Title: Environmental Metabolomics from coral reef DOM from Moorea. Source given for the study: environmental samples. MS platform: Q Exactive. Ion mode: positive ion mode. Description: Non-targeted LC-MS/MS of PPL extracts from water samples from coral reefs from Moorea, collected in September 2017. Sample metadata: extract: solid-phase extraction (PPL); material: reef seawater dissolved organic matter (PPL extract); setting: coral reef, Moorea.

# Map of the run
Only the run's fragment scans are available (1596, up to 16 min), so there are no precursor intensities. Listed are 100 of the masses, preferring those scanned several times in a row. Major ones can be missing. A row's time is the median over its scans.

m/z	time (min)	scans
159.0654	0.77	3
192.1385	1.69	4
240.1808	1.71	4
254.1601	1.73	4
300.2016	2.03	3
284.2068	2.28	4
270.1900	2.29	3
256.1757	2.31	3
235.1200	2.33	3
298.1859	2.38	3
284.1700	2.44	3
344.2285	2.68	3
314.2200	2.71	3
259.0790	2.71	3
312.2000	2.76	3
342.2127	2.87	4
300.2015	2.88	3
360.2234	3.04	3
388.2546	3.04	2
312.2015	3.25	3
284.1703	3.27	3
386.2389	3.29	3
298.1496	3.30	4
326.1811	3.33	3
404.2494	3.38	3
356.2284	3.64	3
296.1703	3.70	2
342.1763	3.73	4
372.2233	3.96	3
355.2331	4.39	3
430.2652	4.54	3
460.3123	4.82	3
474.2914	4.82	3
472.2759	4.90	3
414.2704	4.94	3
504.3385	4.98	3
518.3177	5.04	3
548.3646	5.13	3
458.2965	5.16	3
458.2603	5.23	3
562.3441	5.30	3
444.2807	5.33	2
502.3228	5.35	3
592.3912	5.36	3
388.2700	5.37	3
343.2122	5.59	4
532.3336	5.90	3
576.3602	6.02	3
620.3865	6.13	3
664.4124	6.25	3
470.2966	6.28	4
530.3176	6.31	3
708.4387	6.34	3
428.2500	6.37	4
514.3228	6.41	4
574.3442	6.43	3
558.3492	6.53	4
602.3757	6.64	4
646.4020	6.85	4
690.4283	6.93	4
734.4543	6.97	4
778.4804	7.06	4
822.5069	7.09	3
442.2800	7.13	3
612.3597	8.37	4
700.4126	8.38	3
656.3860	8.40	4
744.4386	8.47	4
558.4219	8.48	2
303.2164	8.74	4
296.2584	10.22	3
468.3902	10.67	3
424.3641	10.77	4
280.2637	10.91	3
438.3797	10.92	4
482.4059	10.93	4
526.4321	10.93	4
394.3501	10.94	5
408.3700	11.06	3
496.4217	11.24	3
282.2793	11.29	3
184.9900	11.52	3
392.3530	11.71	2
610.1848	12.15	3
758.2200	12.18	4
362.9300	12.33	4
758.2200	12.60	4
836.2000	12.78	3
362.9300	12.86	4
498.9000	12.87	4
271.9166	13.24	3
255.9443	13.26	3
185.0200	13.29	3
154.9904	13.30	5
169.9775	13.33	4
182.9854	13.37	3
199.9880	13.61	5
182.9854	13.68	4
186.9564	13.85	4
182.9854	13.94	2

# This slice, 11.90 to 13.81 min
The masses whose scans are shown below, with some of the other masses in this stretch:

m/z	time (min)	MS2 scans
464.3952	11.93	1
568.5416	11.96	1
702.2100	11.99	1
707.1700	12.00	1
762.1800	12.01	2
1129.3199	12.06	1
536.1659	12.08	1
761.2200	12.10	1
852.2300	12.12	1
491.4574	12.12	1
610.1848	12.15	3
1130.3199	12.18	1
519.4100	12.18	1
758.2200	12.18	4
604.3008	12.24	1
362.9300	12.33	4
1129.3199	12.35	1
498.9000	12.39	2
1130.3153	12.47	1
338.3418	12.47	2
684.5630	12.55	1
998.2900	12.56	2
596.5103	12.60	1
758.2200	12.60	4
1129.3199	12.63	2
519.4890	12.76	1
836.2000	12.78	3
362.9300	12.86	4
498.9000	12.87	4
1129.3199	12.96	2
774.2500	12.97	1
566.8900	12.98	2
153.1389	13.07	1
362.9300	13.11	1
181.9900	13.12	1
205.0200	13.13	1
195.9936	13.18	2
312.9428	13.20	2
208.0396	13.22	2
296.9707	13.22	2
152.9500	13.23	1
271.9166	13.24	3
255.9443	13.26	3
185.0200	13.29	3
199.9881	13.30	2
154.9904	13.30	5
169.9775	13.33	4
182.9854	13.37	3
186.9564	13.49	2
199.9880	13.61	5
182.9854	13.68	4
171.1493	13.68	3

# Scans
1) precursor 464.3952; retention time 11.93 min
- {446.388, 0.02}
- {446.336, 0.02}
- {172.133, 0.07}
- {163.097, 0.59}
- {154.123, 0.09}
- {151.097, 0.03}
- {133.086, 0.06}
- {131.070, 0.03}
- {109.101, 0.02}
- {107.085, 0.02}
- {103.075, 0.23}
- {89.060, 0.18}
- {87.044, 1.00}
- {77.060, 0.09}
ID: Best ion formula, uncertain: C25H54NO6+.
Assigned peaks:
- m/z 172.133 C9H18NO2+
- m/z 163.097 C7H15O4+
- m/z 154.123 C9H16NO+
- m/z 103.075 C5H11O2+
- m/z 87.044 C4H7O2+
- m/z 77.060 C3H9O2+

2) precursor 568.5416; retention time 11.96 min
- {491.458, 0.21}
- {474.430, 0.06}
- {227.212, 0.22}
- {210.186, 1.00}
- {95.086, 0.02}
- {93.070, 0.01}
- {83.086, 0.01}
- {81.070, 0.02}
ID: Ranked ion formulas (unconfirmed): C34H70N3O3+ 0.55. The first would be C34H69N3O3 as [M+H]+. Under C34H70N3O3+: peaks explained: 491.458 C31H59N2O2+, 227.212 C13H27N2O+, 210.186 C13H24NO+.

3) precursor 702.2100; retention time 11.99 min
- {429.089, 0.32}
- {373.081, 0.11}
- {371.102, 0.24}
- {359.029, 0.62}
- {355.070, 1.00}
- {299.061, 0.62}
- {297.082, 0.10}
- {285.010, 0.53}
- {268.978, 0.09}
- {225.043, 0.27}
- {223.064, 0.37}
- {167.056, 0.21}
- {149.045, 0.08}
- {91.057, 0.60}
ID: Reads as siloxane background ion.

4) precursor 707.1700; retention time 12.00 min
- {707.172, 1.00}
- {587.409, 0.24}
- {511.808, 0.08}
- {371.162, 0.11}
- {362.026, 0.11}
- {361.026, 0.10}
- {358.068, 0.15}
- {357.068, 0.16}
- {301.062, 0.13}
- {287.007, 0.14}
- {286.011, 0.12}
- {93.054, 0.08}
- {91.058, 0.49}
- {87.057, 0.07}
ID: By mass alone: 93.054 C3H9O3+.

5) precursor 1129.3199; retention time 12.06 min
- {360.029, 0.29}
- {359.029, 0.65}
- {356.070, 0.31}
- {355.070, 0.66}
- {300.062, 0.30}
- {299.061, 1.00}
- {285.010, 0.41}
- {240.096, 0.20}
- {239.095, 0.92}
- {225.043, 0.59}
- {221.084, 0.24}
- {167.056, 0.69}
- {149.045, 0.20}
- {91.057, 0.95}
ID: Reads as siloxane background ion.

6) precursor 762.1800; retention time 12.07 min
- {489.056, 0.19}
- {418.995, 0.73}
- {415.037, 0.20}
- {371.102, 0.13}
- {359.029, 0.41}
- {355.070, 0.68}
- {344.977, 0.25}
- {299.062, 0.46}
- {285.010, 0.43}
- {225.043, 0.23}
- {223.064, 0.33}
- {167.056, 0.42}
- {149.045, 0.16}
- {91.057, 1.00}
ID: Reads as siloxane background ion.

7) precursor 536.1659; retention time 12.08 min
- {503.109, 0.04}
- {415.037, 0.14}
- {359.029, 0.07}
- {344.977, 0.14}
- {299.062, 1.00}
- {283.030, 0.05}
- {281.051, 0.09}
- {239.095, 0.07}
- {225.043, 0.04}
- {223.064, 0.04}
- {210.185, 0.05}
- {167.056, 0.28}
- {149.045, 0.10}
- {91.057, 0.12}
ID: Reads as siloxane background ion.

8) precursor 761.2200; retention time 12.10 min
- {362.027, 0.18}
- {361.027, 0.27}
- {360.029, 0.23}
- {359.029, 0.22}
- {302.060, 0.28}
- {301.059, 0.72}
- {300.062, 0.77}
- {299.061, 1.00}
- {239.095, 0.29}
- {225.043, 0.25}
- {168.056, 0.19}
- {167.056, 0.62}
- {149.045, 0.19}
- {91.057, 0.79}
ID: By mass alone: 168.056 C10H6N3+, 149.045 C5H9O5+.

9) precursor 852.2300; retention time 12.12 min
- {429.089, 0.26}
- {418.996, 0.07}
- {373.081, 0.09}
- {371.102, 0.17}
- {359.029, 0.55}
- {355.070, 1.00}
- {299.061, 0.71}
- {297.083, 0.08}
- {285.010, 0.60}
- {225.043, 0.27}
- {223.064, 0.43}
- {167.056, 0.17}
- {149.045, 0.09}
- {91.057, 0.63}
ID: Reads as siloxane background ion.

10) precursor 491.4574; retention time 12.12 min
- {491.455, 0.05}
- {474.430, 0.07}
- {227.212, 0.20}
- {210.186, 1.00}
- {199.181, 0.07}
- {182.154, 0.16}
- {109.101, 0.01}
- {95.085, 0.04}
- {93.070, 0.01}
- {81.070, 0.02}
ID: Ion formula C31H59N2O2+; adduct and structure open.
Assigned peaks:
- m/z 491.455 C31H59N2O2+ (precursor)
- m/z 474.430 C31H56NO2+ (NH3 lost)
- m/z 227.212 C13H27N2O+
- m/z 210.186 C13H24NO+
- m/z 199.181 C11H23N2O+
- m/z 182.154 C11H20NO+

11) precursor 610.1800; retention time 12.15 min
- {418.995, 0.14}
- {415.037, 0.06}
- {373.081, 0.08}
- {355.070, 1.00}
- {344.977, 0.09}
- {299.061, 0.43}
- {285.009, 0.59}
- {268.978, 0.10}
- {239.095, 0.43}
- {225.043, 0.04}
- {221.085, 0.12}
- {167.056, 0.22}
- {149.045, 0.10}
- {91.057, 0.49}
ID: Reads as siloxane background ion.

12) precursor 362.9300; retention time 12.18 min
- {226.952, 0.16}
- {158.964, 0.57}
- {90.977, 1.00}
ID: Reads as salt cluster ion.

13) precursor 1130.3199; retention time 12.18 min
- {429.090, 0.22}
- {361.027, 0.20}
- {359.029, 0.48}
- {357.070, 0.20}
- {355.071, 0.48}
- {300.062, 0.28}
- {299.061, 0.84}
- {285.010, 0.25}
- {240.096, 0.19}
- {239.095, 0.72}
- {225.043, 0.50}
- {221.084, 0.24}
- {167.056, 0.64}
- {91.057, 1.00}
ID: Reads as siloxane background ion.

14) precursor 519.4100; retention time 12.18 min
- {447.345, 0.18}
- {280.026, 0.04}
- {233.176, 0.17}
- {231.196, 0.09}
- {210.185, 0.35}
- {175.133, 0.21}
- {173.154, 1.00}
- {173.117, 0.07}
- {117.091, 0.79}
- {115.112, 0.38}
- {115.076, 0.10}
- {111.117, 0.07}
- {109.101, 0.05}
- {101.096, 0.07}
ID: By mass alone: 173.154 C10H21O2+, 173.117 C9H17O3+, 117.091 C6H13O2+, 115.112 C7H15O+, 115.076 C6H11O2+, 111.117 C8H15+, 109.101 C8H13+, 101.096 C6H13O+.

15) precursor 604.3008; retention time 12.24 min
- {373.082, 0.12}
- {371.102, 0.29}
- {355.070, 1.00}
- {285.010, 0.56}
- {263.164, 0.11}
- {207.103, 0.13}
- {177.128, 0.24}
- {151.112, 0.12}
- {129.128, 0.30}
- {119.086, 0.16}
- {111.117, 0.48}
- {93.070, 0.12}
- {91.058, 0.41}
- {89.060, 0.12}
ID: By mass alone: 151.112 C10H15O+, 129.128 C8H17O+, 119.086 C9H11+, 111.117 C8H15+, 93.070 C7H9+, 89.060 C4H9O2+.

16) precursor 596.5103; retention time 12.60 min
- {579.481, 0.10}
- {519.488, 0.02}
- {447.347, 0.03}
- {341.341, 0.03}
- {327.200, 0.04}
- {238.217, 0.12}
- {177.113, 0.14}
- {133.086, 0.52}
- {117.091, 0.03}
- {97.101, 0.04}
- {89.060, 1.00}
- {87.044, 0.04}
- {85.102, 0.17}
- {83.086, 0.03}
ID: Likely formula C32H66O8 ([M+NH4]+, ion C32H70NO8+). Class: Organooxygen compounds.
Assigned peaks:
- m/z 238.217 C15H28NO+
- m/z 97.101 C7H13+
- m/z 87.044 C4H7O2+
- m/z 85.102 C6H13+
Possible structures for C32H66O8 [M+NH4]+ (probability):
- CCCCCCCCCCCCCCCCCCOCCOCCOCCOCCOCCOCCOCCO, p=51%
- not listed, p=49%

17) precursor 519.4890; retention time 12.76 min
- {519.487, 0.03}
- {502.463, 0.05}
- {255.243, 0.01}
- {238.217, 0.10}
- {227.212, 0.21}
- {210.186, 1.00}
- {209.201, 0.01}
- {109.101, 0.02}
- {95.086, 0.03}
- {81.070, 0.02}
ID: Ion formula C33H63N2O2+; adduct and structure open.
Assigned peaks:
- m/z 519.487 C33H63N2O2+ (precursor)
- m/z 502.463 C33H60NO2+ (NH3 lost)
- m/z 238.217 C15H28NO+
- m/z 227.212 C13H27N2O+
- m/z 210.186 C13H24NO+

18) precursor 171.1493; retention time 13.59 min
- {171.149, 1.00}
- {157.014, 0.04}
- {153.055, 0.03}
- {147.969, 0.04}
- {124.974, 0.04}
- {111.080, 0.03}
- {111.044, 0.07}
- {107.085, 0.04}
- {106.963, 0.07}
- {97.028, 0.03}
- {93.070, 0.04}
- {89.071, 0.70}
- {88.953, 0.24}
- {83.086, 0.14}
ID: Likely formula C9H18N2O ([M+H]+, ion C9H19N2O+).
Assigned peaks:
- m/z 171.149 C9H19N2O+ (precursor)
- m/z 111.080 C7H11O+ (C2H8N2 lost)
- m/z 107.085 C8H11+
- m/z 93.070 C7H9+
- m/z 89.071 C3H9N2O+ (C6H10 lost)
- m/z 83.086 C6H11+ (C3H8N2O lost)

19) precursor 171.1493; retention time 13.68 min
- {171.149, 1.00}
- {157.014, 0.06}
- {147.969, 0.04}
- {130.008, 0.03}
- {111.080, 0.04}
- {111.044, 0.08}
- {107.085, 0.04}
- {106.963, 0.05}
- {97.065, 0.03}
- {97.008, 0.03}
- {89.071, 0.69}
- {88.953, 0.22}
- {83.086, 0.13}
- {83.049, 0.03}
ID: Likely formula C9H18N2O ([M+H]+, ion C9H19N2O+).
Assigned peaks:
- m/z 171.149 C9H19N2O+ (precursor)
- m/z 111.080 C7H11O+ (C2H8N2 lost)
- m/z 107.085 C8H11+
- m/z 97.065 C6H9O+ (C3H10N2 lost)
- m/z 89.071 C3H9N2O+ (C6H10 lost)
- m/z 83.086 C6H11+ (C3H8N2O lost)
- m/z 83.049 C5H7O+ (C4H12N2 lost)

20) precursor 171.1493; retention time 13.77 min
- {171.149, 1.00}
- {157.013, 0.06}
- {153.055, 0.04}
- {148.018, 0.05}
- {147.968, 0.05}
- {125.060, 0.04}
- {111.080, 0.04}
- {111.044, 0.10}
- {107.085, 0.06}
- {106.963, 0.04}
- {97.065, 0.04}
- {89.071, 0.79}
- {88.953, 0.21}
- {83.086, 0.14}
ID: Likely formula C9H18N2O ([M+H]+, ion C9H19N2O+).
Assigned peaks:
- m/z 171.149 C9H19N2O+ (precursor)
- m/z 111.080 C7H11O+ (C2H8N2 lost)
- m/z 107.085 C8H11+
- m/z 97.065 C6H9O+ (C3H10N2 lost)
- m/z 89.071 C3H9N2O+ (C6H10 lost)
- m/z 83.086 C6H11+ (C3H8N2O lost)

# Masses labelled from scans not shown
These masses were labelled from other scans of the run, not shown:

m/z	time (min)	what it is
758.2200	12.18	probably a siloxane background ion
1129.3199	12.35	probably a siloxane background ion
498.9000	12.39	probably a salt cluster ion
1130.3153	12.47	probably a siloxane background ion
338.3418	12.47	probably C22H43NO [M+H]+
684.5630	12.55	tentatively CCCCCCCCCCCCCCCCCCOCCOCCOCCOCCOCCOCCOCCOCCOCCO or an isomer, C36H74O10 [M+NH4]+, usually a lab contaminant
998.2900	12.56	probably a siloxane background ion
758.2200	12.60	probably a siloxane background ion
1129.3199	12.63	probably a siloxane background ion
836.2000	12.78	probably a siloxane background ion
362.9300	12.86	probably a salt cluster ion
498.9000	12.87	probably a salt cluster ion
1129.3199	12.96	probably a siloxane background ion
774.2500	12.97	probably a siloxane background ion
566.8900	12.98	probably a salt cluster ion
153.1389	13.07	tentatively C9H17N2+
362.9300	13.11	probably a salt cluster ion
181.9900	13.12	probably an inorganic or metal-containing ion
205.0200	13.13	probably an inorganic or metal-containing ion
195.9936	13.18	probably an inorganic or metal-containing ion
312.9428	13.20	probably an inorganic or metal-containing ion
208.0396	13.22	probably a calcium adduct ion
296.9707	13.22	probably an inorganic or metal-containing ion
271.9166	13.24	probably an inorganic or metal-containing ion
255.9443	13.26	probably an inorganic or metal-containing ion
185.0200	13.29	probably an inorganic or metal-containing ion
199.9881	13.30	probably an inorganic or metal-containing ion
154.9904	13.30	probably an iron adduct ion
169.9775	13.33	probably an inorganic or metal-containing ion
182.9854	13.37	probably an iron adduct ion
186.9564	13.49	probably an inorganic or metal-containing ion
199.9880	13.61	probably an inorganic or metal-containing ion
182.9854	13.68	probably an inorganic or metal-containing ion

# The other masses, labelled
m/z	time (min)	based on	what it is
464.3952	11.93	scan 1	tentatively C25H54NO6+
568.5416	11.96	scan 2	unassigned
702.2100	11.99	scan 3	probably a siloxane background ion
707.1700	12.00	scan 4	unassigned
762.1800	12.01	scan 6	probably a siloxane background ion
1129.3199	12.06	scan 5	probably a siloxane background ion
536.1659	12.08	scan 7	probably a siloxane background ion
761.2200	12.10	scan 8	unassigned
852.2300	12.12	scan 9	probably a siloxane background ion
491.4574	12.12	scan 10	C31H59N2O2+
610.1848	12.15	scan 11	probably a siloxane background ion
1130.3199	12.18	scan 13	probably a siloxane background ion
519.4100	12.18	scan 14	unassigned
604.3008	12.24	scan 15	unassigned
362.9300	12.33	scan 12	probably a salt cluster ion
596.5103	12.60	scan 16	probably C32H66O8 [M+NH4]+, in a PEG-type series, so probably a contaminant
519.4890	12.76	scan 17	C33H63N2O2+
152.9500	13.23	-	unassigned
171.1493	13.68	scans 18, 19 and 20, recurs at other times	probably C9H18N2O [M+H]+ (perhaps background, or a peak's tail)